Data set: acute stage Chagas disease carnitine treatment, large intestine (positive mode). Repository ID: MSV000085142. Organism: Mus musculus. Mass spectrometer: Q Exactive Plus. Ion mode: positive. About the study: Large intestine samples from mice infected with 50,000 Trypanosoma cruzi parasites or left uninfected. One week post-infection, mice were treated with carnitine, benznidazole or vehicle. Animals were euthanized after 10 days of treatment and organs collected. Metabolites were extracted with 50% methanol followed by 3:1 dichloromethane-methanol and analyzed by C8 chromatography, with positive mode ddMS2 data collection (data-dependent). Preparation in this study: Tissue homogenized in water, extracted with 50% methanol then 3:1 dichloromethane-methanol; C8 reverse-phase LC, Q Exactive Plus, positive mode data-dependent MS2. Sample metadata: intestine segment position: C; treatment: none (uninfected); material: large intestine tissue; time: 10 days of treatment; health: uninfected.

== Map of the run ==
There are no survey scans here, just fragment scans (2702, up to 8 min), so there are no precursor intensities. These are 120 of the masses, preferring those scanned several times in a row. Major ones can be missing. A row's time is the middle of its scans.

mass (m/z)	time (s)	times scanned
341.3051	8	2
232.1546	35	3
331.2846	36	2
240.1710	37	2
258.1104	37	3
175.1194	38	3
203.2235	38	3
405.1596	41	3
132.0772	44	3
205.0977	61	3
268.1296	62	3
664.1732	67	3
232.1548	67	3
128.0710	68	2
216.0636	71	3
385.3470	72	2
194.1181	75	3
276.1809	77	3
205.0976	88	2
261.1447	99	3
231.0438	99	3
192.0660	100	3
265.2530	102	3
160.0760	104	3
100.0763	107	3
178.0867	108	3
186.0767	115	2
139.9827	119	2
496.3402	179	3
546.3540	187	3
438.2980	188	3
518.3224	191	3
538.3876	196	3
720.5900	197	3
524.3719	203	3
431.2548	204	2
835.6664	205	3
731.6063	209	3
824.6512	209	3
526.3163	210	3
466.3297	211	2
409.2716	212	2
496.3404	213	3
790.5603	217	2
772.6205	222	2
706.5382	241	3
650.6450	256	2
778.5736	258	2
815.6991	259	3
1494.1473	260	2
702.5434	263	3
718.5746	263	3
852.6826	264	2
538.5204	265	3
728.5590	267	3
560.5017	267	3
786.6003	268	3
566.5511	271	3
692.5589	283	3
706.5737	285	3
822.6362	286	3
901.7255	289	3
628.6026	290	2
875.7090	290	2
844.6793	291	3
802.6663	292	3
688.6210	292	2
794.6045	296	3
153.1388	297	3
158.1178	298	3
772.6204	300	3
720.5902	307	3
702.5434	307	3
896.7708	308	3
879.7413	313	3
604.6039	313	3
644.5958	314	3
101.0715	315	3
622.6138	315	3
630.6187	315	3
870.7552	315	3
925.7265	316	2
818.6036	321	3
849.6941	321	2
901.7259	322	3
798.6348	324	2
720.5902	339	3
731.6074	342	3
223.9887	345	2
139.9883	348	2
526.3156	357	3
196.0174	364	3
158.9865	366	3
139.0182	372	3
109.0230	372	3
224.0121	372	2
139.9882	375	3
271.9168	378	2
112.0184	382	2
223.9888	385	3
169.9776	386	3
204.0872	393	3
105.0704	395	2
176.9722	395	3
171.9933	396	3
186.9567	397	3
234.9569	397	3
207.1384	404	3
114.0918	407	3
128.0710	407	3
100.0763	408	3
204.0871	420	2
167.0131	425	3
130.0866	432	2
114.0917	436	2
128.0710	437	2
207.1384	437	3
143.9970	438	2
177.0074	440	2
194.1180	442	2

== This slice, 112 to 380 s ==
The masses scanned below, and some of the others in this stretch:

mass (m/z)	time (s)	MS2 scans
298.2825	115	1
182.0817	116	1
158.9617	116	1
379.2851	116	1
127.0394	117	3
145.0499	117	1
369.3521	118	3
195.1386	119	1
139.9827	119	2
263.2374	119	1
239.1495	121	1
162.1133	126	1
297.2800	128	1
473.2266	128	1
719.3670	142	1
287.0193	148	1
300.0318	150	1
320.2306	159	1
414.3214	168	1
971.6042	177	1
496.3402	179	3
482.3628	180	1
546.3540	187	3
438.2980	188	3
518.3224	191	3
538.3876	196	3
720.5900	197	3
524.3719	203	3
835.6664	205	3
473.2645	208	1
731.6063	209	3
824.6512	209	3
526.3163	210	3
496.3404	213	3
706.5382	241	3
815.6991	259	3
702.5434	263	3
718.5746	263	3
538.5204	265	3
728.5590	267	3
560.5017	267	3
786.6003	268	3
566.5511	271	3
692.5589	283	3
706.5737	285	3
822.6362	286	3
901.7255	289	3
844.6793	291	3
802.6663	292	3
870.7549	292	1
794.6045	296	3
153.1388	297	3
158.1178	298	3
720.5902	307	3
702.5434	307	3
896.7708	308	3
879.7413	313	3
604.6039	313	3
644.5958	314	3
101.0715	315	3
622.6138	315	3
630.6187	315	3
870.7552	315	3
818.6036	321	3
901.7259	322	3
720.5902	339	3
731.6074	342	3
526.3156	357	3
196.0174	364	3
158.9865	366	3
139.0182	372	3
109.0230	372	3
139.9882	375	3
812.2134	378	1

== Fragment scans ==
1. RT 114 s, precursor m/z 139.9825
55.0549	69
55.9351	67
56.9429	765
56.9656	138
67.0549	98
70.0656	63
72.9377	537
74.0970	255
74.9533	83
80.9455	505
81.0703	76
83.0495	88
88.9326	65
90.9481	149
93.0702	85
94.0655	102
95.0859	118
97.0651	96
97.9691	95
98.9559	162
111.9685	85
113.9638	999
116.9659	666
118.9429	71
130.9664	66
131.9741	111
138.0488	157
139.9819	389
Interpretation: Reads as inorganic or metal-containing ion. Confidence 0.80.

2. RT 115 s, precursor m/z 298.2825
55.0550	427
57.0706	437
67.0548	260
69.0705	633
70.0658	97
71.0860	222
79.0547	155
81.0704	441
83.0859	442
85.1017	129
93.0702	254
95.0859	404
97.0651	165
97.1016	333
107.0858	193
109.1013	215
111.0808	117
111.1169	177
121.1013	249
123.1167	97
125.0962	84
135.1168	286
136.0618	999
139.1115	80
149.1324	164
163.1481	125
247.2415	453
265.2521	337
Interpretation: Fragments with one fitting formula: 97.1016 C7H13+, 97.0651 C6H9O+, 95.0859 C7H11+, 93.0702 C7H9+, 85.1017 C6H13+, 83.0859 C6H11+, 81.0704 C6H9+, 79.0547 C6H7+, 71.0860 C5H11+, 70.0658 C4H8N+, 69.0705 C5H9+, 67.0548 C5H7+, 57.0706 C4H9+, 55.0550 C4H7+. No formula scored well. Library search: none.

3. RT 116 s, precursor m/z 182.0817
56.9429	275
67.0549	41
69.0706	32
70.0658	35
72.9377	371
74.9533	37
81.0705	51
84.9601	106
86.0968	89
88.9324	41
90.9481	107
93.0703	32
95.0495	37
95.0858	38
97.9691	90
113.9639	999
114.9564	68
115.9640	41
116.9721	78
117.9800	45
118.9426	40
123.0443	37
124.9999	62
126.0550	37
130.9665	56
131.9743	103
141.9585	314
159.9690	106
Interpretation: Ion formula probably C9H12NO3+. Some main peaks are unassigned, so the spectrum may be mixed.

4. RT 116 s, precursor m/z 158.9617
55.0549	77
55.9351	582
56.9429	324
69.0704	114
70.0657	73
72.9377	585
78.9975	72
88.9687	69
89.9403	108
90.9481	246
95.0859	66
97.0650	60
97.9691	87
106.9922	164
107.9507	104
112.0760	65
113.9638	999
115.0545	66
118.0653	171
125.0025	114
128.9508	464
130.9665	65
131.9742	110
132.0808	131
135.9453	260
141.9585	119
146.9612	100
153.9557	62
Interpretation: Reads as salt cluster ion. Confidence 0.80.

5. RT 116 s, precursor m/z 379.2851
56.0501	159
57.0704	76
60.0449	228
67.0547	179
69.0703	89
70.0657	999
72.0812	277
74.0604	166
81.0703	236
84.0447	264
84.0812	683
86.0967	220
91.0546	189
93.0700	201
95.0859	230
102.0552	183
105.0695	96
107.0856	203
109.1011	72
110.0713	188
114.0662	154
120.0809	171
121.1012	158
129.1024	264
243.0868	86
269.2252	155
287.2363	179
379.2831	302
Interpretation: Fragments with one fitting formula: 121.1012 C9H13+, 120.0809 C8H10N+, 114.0662 C4H8N3O+, 110.0713 C5H8N3+, 109.1011 C8H13+, 107.0856 C8H11+, 105.0695 C8H9+, 102.0552 C4H8NO2+, 95.0859 C7H11+, 93.0700 C7H9+, 91.0546 C7H7+, 86.0967 C5H12N+, 84.0812 C5H10N+, 84.0447 C4H6NO+, 81.0703 C6H9+, 74.0604 C3H8NO+, 72.0812 C4H10N+, 70.0657 C4H8N+, 69.0703 C5H9+, 67.0547 C5H7+, 60.0449 C2H6NO+, 57.0704 C4H9+, 56.0501 C3H6N+. No formula scored well. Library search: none.

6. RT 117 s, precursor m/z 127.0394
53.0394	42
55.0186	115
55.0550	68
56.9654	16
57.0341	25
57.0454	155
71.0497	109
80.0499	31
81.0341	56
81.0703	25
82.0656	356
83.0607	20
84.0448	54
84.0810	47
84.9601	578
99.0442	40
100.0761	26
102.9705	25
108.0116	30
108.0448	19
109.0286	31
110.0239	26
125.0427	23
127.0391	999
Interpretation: Ion formula probably C6H7O3+. A better scan would help confirm this.

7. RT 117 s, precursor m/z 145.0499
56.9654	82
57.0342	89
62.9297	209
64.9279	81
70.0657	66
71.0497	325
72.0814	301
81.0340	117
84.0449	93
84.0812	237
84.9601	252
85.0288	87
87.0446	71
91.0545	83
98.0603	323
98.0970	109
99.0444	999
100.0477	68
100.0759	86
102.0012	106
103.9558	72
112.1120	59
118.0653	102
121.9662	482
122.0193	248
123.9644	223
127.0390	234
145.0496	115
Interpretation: Mass differences fit H2O to 127.0390, CH2O2 to 99.0444, CH2O2 + H2O to 81.0340, C2H2O3 to 71.0497. Fragments with one fitting formula: 99.0444 C5H7O2+, 91.0545 C7H7+, 87.0446 C4H7O2+, 85.0288 C4H5O2+, 84.0449 C4H6NO+, 81.0340 C5H5O+, 71.0497 C4H7O+, 57.0342 C3H5O+. No formula scored well. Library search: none.

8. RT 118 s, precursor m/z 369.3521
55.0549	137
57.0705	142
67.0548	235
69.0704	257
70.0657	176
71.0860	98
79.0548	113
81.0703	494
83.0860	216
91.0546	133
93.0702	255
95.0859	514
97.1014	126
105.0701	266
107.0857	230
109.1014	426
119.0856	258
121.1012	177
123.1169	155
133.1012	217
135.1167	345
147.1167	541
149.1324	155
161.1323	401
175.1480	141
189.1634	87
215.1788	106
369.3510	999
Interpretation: Fragments with one fitting formula: 161.1323 C12H17+, 149.1324 C11H17+, 147.1167 C11H15+, 135.1167 C10H15+, 133.1012 C10H13+, 123.1169 C9H15+, 121.1012 C9H13+, 119.0856 C9H11+, 109.1014 C8H13+, 107.0857 C8H11+, 105.0701 C8H9+, 97.1014 C7H13+, 95.0859 C7H11+, 93.0702 C7H9+, 91.0546 C7H7+, 83.0860 C6H11+, 81.0703 C6H9+, 79.0548 C6H7+, 71.0860 C5H11+, 70.0657 C4H8N+, 69.0704 C5H9+, 67.0548 C5H7+, 57.0705 C4H9+, 55.0549 C4H7+. No formula scored well. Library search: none.

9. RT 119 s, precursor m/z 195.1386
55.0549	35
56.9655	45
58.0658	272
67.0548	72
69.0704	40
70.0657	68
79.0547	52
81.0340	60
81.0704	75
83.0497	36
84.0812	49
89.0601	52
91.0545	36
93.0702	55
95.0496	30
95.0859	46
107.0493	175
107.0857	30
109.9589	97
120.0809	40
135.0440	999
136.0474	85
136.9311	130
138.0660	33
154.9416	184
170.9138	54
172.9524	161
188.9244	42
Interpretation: Ion formula probably C12H19O2+. This spectrum alone may not be enough to confirm it. Some main peaks are unassigned, so the spectrum may be mixed.

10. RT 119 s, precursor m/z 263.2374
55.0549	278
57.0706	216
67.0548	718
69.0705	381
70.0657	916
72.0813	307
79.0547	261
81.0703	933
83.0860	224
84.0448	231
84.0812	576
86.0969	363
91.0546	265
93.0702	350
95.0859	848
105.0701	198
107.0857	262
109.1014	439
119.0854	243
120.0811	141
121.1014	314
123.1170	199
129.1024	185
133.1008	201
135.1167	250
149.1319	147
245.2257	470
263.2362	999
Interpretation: Fragments with one fitting formula: 135.1167 C10H15+, 133.1008 C10H13+, 123.1170 C9H15+, 121.1014 C9H13+, 119.0854 C9H11+, 109.1014 C8H13+, 107.0857 C8H11+, 105.0701 C8H9+, 95.0859 C7H11+, 93.0702 C7H9+, 91.0546 C7H7+, 83.0860 C6H11+, 81.0703 C6H9+, 79.0547 C6H7+, 69.0705 C5H9+, 67.0548 C5H7+, 57.0706 C4H9+, 55.0549 C4H7+. No formula scored well. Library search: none.

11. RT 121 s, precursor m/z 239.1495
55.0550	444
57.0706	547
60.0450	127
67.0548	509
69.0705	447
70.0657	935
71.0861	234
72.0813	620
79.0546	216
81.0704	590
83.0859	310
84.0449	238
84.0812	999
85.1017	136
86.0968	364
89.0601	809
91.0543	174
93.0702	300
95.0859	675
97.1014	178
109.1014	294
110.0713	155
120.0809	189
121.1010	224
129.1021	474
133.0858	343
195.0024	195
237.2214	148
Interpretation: Fragments with one fitting formula: 120.0809 C8H10N+, 110.0713 C5H8N3+, 89.0601 C4H9O2+, 86.0968 C5H12N+, 85.1017 C6H13+, 84.0812 C5H10N+, 84.0449 C4H6NO+, 72.0813 C4H10N+, 71.0861 C5H11+, 70.0657 C4H8N+, 60.0450 C2H6NO+, 57.0706 C4H9+. No formula scored well. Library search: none.

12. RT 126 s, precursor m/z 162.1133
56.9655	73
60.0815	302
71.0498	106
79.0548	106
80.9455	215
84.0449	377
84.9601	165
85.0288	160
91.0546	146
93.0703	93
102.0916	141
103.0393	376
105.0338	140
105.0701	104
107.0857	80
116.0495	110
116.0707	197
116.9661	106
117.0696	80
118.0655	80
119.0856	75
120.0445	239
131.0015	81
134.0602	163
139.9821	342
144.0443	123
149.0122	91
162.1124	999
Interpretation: Ion formula C7H16NO3+; adduct and structure open.

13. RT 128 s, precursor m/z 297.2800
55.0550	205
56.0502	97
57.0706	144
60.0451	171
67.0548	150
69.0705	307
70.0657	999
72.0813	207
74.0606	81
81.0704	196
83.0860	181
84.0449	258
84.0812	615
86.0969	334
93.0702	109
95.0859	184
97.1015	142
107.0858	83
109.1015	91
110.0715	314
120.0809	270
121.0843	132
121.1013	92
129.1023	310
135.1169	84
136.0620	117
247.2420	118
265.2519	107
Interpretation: Fragments with one fitting formula: 109.1015 C8H13+, 97.1015 C7H13+, 95.0859 C7H11+, 93.0702 C7H9+, 86.0969 C5H12N+, 84.0812 C5H10N+, 84.0449 C4H6NO+, 83.0860 C6H11+, 81.0704 C6H9+, 74.0606 C3H8NO+, 72.0813 C4H10N+, 70.0657 C4H8N+, 69.0705 C5H9+, 67.0548 C5H7+, 60.0451 C2H6NO+, 57.0706 C4H9+, 56.0502 C3H6N+, 55.0550 C4H7+. No formula scored well. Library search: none.

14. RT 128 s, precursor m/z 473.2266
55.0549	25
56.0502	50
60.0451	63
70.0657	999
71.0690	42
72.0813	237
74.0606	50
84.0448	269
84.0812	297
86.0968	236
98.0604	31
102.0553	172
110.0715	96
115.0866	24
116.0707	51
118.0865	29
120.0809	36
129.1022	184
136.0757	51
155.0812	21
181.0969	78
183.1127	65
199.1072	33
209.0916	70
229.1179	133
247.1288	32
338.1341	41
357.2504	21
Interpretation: Fragments with one fitting formula: 116.0707 C5H10NO2+, 110.0715 C5H8N3+, 102.0553 C4H8NO2+, 86.0968 C5H12N+, 84.0812 C5H10N+, 84.0448 C4H6NO+, 72.0813 C4H10N+, 70.0657 C4H8N+, 60.0451 C2H6NO+, 56.0502 C3H6N+. No formula scored well. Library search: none.

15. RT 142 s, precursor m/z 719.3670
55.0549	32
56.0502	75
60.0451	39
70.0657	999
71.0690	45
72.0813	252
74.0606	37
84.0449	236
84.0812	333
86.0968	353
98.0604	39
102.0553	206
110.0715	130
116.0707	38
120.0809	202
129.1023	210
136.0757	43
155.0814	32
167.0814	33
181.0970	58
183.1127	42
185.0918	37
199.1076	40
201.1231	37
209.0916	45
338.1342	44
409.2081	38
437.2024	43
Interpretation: Fragments with one fitting formula: 120.0809 C8H10N+, 110.0715 C5H8N3+, 102.0553 C4H8NO2+, 86.0968 C5H12N+, 84.0812 C5H10N+, 84.0449 C4H6NO+, 72.0813 C4H10N+, 70.0657 C4H8N+, 56.0502 C3H6N+. No formula scored well. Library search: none.

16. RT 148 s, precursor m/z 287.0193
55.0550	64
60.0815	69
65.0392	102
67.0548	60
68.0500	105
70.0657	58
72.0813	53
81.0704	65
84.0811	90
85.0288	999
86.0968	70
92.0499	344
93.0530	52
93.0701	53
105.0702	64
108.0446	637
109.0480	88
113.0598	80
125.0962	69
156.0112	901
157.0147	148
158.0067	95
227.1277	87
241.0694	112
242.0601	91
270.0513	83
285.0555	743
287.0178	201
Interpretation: Fragments with one fitting formula: 86.0968 C5H12N+, 85.0288 C4H5O2+, 84.0811 C5H10N+, 81.0704 C6H9+, 72.0813 C4H10N+, 70.0657 C4H8N+, 68.0500 C4H6N+, 67.0548 C5H7+, 65.0392 C5H5+, 60.0815 C3H10N+, 55.0550 C4H7+. No formula scored well. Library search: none.

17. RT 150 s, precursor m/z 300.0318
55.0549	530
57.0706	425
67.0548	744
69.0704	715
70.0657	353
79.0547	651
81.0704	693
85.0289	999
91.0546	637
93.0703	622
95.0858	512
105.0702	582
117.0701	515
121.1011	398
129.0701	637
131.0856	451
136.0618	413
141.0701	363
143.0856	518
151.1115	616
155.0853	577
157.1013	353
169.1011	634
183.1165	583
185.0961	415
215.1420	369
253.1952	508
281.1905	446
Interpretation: Fragments with one fitting formula: 141.0701 C11H9+, 95.0858 C7H11+, 93.0703 C7H9+, 91.0546 C7H7+, 85.0289 C4H5O2+, 81.0704 C6H9+, 79.0547 C6H7+, 70.0657 C4H8N+, 69.0704 C5H9+, 67.0548 C5H7+, 57.0706 C4H9+, 55.0549 C4H7+. No formula scored well. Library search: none.

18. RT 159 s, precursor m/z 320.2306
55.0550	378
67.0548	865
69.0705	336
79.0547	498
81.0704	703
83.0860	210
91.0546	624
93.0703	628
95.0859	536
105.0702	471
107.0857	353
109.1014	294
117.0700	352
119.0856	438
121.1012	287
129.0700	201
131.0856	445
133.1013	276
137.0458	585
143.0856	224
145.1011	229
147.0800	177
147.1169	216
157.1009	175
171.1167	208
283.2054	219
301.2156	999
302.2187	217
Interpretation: Ion formula C20H31O3+; adduct and structure open. What was isolated is the M+1 isotope of that ion. Confidence 0.98.

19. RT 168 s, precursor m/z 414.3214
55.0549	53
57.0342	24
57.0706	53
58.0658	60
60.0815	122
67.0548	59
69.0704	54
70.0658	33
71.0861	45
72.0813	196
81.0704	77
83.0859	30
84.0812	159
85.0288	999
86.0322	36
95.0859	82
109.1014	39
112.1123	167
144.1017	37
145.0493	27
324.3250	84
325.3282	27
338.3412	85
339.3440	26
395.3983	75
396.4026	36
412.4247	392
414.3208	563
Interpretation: Level 3: CAR 16:1;O | C23H43NO5 | [M+H]+.
Peak assignments: m/z 414.3208 C23H44NO5+ precursor; m/z 112.1123 C7H14N+; m/z 95.0859 C7H11+; m/z 85.0288 C4H5O2+; m/z 84.0812 C5H10N+; m/z 81.0704 C6H9+; m/z 72.0813 C4H10N+; m/z 71.0861 C5H11+; m/z 69.0704 C5H9+; m/z 67.0548 C5H7+; m/z 60.0815 C3H10N+; m/z 58.0658 C3H8N+; m/z 57.0706 C4H9+; m/z 55.0549 C4H7+

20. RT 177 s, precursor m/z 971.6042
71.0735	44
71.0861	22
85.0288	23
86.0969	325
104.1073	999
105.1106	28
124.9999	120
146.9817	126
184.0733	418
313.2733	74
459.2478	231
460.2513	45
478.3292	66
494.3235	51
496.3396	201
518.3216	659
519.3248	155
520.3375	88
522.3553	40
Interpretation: Fragments with one fitting formula: 104.1073 C5H14NO+, 86.0969 C5H12N+. No formula scored well. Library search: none.

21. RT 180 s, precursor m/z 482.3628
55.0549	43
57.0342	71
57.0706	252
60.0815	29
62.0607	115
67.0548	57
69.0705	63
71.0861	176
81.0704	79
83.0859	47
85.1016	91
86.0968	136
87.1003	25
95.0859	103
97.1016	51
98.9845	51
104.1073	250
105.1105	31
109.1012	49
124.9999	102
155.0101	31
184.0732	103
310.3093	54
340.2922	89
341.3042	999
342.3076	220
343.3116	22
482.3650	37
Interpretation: Tentatively the lipid LPC O-16:0 (C24H52NO6P, [M+H]+). Confidence 0.60.
Peak assignments: m/z 482.3650 C24H53NO6P+ precursor; m/z 341.3042 C21H41O3+; m/z 184.0732 C5H15NO4P+; m/z 124.9999 C2H6O4P+; m/z 109.1012 C8H13+; m/z 104.1073 C5H14NO+; m/z 98.9845 H4O4P+; m/z 97.1016 C7H13+; m/z 95.0859 C7H11+; m/z 86.0968 C5H12N+; m/z 85.1016 C6H13+; m/z 83.0859 C6H11+; m/z 81.0704 C6H9+; m/z 71.0861 C5H11+; m/z 69.0705 C5H9+; m/z 67.0548 C5H7+; m/z 62.0607 C2H8NO+; m/z 57.0706 C4H9+; m/z 57.0342 C3H5O+; m/z 55.0549 C4H7+

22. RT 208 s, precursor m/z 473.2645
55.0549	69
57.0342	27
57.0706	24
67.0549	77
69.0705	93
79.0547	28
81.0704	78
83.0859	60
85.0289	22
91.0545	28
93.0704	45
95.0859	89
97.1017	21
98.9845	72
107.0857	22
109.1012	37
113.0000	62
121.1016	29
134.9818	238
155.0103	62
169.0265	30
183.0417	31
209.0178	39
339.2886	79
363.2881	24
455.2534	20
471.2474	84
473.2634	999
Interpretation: Ion formula probably C22H43NaO7P+. This spectrum alone may not be enough to confirm it. Confidence 0.65.
Peak assignments: m/z 473.2634 C22H43NaO7P+ precursor; m/z 455.2534 C22H41NaO6P+; m/z 363.2881 C21H40NaO3+; m/z 134.9818 CH5NaO4P+; m/z 121.1016 C9H13+; m/z 109.1012 C8H13+; m/z 107.0857 C8H11+; m/z 97.1017 C7H13+; m/z 95.0859 C7H11+; m/z 93.0704 C7H9+; m/z 91.0545 C7H7+; m/z 85.0289 C4H5O2+; m/z 83.0859 C6H11+; m/z 81.0704 C6H9+; m/z 79.0547 C6H7+; m/z 69.0705 C5H9+; m/z 67.0549 C5H7+; m/z 57.0706 C4H9+; m/z 57.0342 C3H5O+; m/z 55.0549 C4H7+
Possible structures for C22H43O7P [M+Na]+ (probability): 0.21 CCCCCCCCC=CCCCCCCCC(=O)OCC(O)COP(=O)(O)OC; 0.16 CCCCCCCCC=CCCCCCCCC(=O)OC(CO)COP(=O)(O)OC; 0.63 other

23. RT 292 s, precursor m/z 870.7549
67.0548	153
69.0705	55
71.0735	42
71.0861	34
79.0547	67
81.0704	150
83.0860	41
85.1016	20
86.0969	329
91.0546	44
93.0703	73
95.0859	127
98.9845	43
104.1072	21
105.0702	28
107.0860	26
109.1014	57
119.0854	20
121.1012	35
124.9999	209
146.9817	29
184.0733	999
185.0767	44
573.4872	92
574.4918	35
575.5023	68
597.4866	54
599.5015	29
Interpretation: Fragments with one fitting formula: 109.1014 C8H13+, 95.0859 C7H11+, 93.0703 C7H9+, 86.0969 C5H12N+, 81.0704 C6H9+, 79.0547 C6H7+, 69.0705 C5H9+, 67.0548 C5H7+. No formula scored well. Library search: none.

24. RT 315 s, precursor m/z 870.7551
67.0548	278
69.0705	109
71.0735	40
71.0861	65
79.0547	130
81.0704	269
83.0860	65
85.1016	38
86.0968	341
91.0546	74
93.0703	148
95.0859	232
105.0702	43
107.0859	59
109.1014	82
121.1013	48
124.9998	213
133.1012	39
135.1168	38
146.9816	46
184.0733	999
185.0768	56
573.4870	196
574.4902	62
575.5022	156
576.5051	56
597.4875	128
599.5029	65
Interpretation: Fragments with one fitting formula: 109.1014 C8H13+, 107.0859 C8H11+, 95.0859 C7H11+, 93.0703 C7H9+, 91.0546 C7H7+, 86.0968 C5H12N+, 83.0860 C6H11+, 81.0704 C6H9+, 79.0547 C6H7+, 71.0861 C5H11+, 69.0705 C5H9+, 67.0548 C5H7+. No formula scored well. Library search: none.

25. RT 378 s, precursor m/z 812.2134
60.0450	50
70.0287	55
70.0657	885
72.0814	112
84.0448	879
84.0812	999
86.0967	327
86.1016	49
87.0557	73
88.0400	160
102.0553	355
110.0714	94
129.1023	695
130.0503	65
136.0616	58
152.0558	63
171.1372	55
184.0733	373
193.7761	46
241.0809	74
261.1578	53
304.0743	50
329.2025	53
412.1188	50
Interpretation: Fragments with one fitting formula: 130.0503 C5H8NO3+, 110.0714 C5H8N3+, 102.0553 C4H8NO2+, 88.0400 C3H6NO2+, 87.0557 C3H7N2O+, 86.0967 C5H12N+, 84.0812 C5H10N+, 84.0448 C4H6NO+, 72.0814 C4H10N+, 70.0657 C4H8N+, 70.0287 C3H4NO+. No formula scored well. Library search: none.

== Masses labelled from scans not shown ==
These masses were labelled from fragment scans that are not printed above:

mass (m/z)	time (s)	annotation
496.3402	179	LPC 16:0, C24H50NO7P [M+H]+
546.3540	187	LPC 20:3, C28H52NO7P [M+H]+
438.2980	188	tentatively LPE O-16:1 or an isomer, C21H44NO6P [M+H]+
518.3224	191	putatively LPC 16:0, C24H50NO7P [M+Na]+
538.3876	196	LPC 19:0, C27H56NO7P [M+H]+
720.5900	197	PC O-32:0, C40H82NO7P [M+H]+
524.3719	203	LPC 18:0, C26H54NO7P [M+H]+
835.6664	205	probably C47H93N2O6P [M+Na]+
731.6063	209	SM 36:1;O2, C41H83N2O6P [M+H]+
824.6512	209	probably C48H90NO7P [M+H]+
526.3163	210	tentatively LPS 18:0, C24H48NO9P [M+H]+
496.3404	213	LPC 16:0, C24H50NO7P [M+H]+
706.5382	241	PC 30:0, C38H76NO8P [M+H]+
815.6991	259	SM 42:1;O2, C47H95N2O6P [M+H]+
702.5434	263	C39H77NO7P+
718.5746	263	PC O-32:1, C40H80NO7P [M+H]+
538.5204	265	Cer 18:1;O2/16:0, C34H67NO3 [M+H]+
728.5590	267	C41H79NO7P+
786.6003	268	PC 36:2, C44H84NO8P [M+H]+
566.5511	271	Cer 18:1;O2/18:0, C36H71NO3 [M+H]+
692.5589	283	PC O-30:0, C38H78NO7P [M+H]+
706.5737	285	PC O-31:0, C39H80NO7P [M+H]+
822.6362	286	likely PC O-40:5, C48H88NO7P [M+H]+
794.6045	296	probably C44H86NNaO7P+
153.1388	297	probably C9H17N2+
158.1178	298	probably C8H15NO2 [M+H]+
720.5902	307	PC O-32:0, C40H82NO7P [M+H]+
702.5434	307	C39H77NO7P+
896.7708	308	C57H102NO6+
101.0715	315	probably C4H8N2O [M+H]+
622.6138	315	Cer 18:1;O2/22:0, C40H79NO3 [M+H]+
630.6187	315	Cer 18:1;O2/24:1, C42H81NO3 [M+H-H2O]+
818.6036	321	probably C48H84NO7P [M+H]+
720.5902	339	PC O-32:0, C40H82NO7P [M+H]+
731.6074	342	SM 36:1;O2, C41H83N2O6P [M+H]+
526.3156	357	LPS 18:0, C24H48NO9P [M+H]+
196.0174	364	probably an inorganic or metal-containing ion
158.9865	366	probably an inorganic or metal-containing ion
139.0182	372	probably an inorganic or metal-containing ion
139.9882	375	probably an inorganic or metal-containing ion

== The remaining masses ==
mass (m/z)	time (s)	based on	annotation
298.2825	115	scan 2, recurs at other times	unlabelled (perhaps background, or a peak's tail)
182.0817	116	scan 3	tentatively C9H12NO3+ (the spectrum may be mixed)
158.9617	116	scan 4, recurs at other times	probably a salt cluster ion (perhaps background, or a peak's tail)
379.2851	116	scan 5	unlabelled
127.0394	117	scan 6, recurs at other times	tentatively C6H7O3+ (perhaps background, or a peak's tail)
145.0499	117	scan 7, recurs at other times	unlabelled (perhaps background, or a peak's tail)
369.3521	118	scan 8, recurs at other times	unlabelled (perhaps background, or a peak's tail)
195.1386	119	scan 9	tentatively C12H19O2+ (the spectrum may be mixed)
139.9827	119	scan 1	probably an inorganic or metal-containing ion
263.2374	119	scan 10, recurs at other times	unlabelled (perhaps background, or a peak's tail)
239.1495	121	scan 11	unlabelled
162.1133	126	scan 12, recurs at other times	probably C7H16NO3+ (perhaps background, or a peak's tail)
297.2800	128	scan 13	unlabelled
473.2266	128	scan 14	unlabelled
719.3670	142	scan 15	unlabelled
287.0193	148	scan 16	unlabelled
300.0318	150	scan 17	unlabelled
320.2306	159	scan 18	perhaps an isotope peak of C20H31O3+
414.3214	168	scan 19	CAR 16:1;O, C23H43NO5 [M+H]+
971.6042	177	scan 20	unlabelled
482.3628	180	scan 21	tentatively LPC O-16:0, C24H52NO6P [M+H]+
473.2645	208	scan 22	tentatively C22H43NaO7P+
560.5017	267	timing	probably [M+Na]+ of the molecule that gives 538.5204 (Cer 18:1;O2/16:0)
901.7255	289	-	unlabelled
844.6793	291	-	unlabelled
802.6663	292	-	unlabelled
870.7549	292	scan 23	unlabelled
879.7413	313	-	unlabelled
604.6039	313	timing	probably [M+H-H2O]+ of the molecule that gives 622.6138 (Cer 18:1;O2/22:0)
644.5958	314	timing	probably [M+Na]+ of the molecule that gives 622.6138 (Cer 18:1;O2/22:0)
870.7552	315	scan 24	unlabelled
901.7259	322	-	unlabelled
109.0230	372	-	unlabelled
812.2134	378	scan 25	unlabelled

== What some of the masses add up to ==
- At 265 s, 2 masses probably come from one molecule, Cer 18:1;O2/16:0 (C34H67NO3): 538.5204 [M+H]+ and 560.5017 [M+Na]+.
- At 315 s, 3 masses probably come from one molecule, Cer 18:1;O2/22:0 (C40H79NO3): 622.6138 [M+H]+, 644.5958 [M+Na]+ and 604.6039 [M+H-H2O]+.